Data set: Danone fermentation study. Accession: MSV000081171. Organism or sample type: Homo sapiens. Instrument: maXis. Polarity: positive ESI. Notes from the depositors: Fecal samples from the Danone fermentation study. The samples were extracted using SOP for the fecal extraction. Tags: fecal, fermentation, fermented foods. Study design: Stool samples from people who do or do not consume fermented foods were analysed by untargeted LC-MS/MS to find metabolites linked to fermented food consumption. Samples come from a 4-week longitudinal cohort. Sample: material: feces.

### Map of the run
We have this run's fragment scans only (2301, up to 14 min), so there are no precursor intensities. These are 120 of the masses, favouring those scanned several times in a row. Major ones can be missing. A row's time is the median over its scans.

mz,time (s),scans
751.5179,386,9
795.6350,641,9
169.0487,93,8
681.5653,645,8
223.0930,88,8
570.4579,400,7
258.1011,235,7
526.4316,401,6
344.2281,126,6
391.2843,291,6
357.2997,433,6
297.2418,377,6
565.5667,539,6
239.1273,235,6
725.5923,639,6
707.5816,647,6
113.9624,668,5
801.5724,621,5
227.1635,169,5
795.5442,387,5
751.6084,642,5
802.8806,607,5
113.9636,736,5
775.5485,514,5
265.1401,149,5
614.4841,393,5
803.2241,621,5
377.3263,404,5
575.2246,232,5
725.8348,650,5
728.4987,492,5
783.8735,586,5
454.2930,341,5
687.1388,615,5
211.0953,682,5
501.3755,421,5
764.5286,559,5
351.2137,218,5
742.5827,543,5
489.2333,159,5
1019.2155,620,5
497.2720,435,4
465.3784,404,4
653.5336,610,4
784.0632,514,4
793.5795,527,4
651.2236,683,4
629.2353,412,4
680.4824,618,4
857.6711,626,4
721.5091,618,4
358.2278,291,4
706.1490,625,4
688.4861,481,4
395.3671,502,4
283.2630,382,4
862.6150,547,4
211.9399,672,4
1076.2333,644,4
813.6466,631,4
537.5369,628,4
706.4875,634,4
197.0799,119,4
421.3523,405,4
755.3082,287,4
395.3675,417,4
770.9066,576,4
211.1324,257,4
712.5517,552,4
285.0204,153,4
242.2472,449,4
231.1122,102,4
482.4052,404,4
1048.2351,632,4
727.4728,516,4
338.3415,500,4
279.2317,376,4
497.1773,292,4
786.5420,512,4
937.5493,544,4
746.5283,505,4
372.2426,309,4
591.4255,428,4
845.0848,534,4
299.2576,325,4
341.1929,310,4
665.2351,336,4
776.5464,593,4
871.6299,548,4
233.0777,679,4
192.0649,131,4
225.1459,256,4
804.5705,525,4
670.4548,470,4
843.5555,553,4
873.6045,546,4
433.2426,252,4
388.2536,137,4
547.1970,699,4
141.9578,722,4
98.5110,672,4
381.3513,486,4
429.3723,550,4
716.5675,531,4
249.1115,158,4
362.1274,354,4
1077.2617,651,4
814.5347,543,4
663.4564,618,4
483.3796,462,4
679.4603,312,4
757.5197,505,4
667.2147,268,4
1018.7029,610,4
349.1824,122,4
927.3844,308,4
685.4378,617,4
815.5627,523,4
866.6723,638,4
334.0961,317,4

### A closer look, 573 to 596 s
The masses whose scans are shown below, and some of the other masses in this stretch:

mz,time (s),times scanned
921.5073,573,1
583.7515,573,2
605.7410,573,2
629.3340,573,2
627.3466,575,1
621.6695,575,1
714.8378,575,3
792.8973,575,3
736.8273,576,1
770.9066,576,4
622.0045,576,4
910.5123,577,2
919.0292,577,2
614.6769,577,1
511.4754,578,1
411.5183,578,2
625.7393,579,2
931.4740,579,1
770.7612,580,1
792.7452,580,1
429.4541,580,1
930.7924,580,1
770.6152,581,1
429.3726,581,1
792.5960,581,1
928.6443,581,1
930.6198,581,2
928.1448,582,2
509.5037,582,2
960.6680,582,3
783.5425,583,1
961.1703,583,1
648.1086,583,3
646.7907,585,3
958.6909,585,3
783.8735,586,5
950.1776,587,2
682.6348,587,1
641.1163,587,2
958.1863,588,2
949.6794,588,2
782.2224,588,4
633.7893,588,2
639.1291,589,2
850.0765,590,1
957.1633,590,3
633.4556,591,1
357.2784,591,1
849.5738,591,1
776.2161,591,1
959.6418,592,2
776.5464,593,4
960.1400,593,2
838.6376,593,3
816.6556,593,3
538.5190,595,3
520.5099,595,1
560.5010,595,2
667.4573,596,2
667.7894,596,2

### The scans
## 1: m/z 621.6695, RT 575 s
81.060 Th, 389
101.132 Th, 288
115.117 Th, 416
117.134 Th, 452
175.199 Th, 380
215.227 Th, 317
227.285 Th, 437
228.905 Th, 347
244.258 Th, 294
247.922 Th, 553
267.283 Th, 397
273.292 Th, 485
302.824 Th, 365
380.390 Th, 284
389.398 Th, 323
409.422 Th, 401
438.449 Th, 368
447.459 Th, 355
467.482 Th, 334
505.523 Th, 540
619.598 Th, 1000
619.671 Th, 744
Low-mass fragments fit 101.132 C7H17+. No confident formula. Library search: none.

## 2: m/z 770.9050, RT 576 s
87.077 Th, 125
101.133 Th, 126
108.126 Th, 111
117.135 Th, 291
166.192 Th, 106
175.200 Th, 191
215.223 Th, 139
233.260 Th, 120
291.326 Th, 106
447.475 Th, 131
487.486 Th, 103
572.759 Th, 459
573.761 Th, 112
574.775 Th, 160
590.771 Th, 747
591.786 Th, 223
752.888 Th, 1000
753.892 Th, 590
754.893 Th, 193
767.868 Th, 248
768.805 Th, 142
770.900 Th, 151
Low-mass fragments fit 101.133 C7H17+. No confident formula. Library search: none.

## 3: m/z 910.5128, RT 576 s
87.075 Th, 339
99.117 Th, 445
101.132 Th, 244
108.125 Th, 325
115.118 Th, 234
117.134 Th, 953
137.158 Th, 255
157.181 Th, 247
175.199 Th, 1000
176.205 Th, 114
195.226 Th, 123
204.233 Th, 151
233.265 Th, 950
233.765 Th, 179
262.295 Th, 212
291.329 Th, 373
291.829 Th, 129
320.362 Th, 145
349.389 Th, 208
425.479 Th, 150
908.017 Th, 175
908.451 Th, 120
Low-mass fragments fit 101.132 C7H17+, 99.117 C7H15+. No confident formula. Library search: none.

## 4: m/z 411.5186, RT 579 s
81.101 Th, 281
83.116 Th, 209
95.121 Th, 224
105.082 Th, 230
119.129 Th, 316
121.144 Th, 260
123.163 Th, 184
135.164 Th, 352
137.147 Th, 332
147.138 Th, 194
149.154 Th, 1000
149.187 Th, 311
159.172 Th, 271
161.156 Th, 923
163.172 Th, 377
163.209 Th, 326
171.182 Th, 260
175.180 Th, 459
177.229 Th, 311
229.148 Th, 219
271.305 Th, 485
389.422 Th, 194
Low-mass fragments fit 147.138 C8H19O2+, 119.129 C4H15N4+. No confident formula. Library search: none.

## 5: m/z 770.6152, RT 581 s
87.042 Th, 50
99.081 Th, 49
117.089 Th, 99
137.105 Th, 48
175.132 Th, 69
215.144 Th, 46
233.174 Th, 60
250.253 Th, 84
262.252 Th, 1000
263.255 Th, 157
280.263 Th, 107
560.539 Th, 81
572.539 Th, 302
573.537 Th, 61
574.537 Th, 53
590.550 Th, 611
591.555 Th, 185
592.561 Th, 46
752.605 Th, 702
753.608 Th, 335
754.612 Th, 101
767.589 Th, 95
Lipid HexCer 38:2;O3 (C44H83NO9, [M+H]+); chains and positions are not fixed.
Assigned peaks: 590.550: C38H72NO3+ (loss of C6H12O6); 574.537: C34H72NO5+ (loss of C10H12O4); 573.537: C42H69+; 572.539: C38H70NO2+ (loss of C6H14O7); 560.539: C37H70NO2+; 280.263: C18H34NO+; 262.252: C18H32N+; 250.253: C17H32N+; 233.174: C12H25O4+; 175.132: C9H19O3+; 99.081: C6H11O+

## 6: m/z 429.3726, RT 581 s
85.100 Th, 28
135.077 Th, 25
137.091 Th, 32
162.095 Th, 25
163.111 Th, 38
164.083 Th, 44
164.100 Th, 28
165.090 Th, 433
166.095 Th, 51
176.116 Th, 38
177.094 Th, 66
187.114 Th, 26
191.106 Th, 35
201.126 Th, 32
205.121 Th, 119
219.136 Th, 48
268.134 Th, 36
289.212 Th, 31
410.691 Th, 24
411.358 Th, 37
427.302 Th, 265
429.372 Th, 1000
Composition C29H49O2+; not identified further. This scan alone may not settle the call.
Assigned peaks: 429.372: C29H49O2+ precursor; 205.121: C13H17O2+; 191.106: C12H15O2+; 165.090: C10H13O2+; 164.083: C10H12O2+•; 163.111: C11H15O+; 85.100: C6H13+

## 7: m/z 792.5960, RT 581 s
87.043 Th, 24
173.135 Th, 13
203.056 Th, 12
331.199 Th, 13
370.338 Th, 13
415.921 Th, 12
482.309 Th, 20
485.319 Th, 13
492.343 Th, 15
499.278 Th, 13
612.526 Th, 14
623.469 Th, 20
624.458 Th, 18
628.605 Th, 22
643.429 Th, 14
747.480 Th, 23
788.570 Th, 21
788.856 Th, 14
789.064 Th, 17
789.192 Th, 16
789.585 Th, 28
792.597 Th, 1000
Comes out with scan 5, and together they fit one molecule, C44H83NO9, as [M+H]+ there and [M+Na]+ here. So this ion is probably C44H83NNaO9+.

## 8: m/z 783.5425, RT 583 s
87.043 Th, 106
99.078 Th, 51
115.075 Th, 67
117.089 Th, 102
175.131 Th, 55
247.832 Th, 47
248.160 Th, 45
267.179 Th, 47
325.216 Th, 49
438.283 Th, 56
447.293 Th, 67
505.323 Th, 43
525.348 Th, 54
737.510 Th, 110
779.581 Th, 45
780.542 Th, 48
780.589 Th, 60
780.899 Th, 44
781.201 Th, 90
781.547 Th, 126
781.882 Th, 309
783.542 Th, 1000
Low-mass fragments fit 115.075 C6H11O2+, 87.043 C4H7O2+. No confident formula. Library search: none.

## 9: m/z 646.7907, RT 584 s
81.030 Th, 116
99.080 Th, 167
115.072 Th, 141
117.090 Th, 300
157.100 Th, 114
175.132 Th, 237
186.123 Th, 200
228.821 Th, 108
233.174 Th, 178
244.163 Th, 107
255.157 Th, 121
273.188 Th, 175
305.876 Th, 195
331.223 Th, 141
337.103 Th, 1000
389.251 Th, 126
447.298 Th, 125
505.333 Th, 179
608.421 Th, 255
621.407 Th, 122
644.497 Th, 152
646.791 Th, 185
Low-mass fragments fit 157.100 C12H13+, 99.080 C6H11O+. No confident formula. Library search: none.

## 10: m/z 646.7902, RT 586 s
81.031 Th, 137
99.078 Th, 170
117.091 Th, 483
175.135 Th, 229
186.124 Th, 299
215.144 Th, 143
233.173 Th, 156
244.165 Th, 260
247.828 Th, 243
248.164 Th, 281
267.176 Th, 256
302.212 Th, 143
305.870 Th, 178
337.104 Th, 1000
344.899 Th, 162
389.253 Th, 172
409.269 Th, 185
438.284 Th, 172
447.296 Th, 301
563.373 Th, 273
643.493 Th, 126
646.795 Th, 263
Low-mass fragments fit 117.091 C6H13O2+. No confident formula. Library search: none.

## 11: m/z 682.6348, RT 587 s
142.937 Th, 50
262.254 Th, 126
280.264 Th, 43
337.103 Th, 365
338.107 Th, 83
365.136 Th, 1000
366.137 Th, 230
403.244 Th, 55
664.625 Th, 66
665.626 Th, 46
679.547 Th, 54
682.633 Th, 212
Composition C42H84NO5+; not identified further.

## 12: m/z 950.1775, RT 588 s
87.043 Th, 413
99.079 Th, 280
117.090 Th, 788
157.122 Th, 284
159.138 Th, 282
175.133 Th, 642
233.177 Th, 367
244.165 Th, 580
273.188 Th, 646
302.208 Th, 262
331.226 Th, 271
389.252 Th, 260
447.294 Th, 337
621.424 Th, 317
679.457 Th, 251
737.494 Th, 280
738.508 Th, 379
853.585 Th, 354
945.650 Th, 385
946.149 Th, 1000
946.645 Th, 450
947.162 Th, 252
Low-mass fragments fit 159.138 C9H19O2+, 157.122 C9H17O2+. No confident formula. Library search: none.

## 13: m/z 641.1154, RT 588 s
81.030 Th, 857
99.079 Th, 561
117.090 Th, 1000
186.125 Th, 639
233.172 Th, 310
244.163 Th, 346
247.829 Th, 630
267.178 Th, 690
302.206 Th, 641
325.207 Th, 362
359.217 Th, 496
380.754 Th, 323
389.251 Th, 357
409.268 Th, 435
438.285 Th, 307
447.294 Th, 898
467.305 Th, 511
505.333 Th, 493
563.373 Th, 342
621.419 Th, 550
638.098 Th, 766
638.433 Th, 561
Ion formula probably C30H25O16+. This scan alone may not settle the call. Much of the strong signal is not assigned to this ion.

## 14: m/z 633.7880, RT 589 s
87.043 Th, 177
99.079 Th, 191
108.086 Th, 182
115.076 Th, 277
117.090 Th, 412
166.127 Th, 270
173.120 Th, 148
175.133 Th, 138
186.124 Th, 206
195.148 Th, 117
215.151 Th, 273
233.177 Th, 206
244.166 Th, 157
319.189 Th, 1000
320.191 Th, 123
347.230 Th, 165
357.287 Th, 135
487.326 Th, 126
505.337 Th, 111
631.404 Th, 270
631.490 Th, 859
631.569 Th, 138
Low-mass fragments fit 87.043 C4H7O2+. No confident formula. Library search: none.

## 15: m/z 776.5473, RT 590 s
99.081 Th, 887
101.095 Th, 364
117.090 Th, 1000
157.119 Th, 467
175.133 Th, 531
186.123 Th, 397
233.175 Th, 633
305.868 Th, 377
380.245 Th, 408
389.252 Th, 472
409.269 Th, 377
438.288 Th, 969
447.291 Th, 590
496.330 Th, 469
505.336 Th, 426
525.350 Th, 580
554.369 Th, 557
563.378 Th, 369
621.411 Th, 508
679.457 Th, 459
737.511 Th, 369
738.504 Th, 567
Low-mass fragments fit 99.081 C6H11O+. No confident formula. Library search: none.

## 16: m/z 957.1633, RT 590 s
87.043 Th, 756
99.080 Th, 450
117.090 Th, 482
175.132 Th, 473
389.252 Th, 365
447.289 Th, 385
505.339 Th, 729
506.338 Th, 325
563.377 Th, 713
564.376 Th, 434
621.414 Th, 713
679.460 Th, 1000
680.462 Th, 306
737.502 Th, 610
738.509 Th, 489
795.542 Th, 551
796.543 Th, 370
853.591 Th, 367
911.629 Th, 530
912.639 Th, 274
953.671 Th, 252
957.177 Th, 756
Low-mass fragments fit 99.080 C6H11O+. No confident formula. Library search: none.

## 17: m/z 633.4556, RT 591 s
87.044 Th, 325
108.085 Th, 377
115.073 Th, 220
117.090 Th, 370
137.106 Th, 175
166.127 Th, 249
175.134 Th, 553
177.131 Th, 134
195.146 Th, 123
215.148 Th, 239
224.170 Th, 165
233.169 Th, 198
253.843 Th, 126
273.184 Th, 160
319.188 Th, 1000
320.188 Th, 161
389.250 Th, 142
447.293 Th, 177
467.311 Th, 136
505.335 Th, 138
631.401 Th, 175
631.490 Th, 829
Low-mass fragments fit 137.106 C8H13N2+, 87.044 C4H7O2+. No confident formula. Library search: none.

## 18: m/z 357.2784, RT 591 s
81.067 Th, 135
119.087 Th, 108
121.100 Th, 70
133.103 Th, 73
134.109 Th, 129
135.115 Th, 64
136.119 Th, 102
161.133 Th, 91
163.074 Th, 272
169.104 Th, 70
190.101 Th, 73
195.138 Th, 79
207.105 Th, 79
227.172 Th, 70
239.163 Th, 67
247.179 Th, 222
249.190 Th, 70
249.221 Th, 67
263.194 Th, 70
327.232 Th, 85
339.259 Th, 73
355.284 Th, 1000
Composition C24H37O2+; not identified further. This scan alone may not settle the call. Much of the strong signal is not assigned to this ion.

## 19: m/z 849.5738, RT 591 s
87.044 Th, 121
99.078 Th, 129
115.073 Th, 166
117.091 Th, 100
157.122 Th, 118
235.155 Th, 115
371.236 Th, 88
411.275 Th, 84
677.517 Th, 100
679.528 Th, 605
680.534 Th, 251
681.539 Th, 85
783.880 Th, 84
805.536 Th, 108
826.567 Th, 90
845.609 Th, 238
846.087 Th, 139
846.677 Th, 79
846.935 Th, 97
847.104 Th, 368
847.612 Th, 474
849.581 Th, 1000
Low-mass fragments fit 157.122 C9H17O2+, 117.091 C6H13O2+, 87.044 C4H7O2+. No confident formula. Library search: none.

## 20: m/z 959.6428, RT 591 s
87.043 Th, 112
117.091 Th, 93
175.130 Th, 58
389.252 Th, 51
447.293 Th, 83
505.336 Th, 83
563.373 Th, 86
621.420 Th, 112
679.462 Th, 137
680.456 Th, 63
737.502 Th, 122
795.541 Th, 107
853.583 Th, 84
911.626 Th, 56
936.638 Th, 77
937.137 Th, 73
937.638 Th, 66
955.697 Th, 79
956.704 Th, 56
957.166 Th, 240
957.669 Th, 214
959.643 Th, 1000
Low-mass fragments fit 117.091 C6H13O2+, 87.043 C4H7O2+. No confident formula. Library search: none.

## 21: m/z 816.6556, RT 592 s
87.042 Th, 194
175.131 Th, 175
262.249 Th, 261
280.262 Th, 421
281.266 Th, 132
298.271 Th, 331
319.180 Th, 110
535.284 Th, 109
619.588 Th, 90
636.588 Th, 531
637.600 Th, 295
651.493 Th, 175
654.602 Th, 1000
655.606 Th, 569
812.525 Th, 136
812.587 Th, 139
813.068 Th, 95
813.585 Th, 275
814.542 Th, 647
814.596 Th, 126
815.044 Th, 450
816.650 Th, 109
Composition C46H90NO10+; not identified further. This scan alone may not settle the call.

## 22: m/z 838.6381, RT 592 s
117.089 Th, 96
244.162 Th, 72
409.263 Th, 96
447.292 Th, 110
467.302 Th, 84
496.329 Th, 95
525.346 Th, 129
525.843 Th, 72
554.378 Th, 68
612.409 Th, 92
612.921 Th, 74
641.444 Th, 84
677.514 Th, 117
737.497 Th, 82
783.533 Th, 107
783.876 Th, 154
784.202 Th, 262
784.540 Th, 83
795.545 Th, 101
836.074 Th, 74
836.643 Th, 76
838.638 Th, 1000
Composition C46H89NNaO10+; not identified further. This ion alone may not settle the call.

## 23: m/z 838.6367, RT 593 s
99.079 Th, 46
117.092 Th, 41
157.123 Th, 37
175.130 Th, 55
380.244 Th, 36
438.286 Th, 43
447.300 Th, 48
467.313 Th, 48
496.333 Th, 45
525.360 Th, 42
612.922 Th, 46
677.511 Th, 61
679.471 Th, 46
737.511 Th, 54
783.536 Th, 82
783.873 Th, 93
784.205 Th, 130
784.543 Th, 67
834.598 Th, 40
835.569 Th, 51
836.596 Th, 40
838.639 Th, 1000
Ion formula probably C46H89NNaO10+. This ion alone may not settle the call.

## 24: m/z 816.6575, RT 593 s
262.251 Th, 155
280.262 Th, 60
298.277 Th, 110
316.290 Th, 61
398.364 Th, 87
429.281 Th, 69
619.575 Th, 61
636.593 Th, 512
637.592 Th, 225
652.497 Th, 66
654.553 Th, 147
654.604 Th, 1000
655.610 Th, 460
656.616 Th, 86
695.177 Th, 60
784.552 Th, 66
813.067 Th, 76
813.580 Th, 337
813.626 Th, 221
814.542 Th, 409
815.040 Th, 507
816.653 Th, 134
Ion C46H90NO10+, likely [M+H]+ of C46H89NO10; structure open. Class: Sphingolipids. This scan alone may not settle the call.
Assigned peaks: 816.653: C46H90NO10+ precursor; 654.604: C40H80NO5+ (loss of C6H10O5); 654.553: C43H74O4+•; 652.497: C34H70NO10+ (loss of C12H20); 637.592: C44H77O2+; 636.593: C40H78NO4+ (loss of C6H12O6); 280.262: C18H34NO+

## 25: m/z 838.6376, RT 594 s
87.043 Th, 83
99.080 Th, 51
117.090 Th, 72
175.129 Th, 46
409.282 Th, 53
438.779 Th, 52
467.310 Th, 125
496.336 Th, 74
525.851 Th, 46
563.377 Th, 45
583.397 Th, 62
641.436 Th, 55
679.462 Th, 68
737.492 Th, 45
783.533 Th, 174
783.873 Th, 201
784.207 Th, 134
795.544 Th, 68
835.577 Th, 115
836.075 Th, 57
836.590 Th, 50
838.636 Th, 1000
Comes out with scan 24, and together they fit one molecule, C46H89NO10, as [M+H]+ there and [M+Na]+ here. That would make the ion C46H89NNaO10+.

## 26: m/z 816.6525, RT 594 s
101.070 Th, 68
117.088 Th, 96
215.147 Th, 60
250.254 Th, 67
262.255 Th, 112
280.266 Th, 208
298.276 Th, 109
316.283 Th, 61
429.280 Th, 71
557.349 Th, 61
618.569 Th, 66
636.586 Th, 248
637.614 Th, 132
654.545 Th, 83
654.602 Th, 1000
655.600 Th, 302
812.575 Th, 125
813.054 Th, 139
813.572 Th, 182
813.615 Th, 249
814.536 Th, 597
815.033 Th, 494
Ion formula probably C46H90NO10+. This scan alone may not settle the call.

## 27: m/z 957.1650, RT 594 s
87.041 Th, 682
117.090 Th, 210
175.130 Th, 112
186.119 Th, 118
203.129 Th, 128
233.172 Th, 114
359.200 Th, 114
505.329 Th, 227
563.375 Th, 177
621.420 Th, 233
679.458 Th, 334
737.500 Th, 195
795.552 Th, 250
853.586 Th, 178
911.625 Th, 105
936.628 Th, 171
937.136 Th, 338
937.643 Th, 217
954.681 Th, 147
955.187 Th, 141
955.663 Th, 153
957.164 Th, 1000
No confident formula. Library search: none.

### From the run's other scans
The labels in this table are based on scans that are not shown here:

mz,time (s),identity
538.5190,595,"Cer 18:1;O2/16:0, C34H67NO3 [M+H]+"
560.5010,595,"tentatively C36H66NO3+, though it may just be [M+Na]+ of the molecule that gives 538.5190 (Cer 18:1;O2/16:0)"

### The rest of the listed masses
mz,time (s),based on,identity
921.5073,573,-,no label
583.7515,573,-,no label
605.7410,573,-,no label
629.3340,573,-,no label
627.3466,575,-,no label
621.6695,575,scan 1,no label
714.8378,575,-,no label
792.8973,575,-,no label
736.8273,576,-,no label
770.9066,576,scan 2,no label
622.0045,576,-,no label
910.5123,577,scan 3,no label
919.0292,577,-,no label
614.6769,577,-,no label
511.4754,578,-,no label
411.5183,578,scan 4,no label
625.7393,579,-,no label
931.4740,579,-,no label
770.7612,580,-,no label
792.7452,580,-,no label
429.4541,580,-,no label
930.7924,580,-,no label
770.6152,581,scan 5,"HexCer 38:2;O3, C44H83NO9 [M+H]+"
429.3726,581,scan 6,probably C29H49O2+
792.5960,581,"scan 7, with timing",probably [M+Na]+ of the molecule that gives 770.6152 (HexCer 38:2;O3)
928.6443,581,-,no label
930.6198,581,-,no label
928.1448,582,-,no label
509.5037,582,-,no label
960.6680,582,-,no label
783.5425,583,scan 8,no label
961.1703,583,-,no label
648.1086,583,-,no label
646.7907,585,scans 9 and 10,no label
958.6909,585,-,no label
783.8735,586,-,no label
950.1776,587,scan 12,no label
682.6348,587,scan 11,probably C42H84NO5+
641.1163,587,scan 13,tentatively C30H25O16+ (the spectrum may be mixed)
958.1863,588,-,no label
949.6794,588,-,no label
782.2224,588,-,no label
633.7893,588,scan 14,no label
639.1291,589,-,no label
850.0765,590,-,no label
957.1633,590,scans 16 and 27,no label
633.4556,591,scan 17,no label
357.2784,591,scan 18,probably C24H37O2+ (the spectrum may be mixed)
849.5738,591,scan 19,no label
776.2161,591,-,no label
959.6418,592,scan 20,no label
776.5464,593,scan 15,no label
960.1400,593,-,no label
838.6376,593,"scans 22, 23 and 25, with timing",probably [M+Na]+ of the molecule that gives 816.6556 (C46H89NO10)
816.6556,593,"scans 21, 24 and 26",probably C46H89NO10 [M+H]+
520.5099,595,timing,probably [M+H-H2O]+ of the molecule that gives 538.5190 (Cer 18:1;O2/16:0)
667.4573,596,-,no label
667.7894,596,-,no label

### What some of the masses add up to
- At 581 s, 2 masses probably come from one molecule, HexCer 38:2;O3 (C44H83NO9): 770.6152 [M+H]+ and 792.5960 [M+Na]+.
- At 593 s, 2 masses probably come from one molecule, C46H89NO10: 816.6556 [M+H]+ and 838.6376 [M+Na]+.
- At 595 s, 2 masses probably come from one molecule, Cer 18:1;O2/16:0 (C34H67NO3): 538.5190 [M+H]+ and 520.5099 [M+H-H2O]+.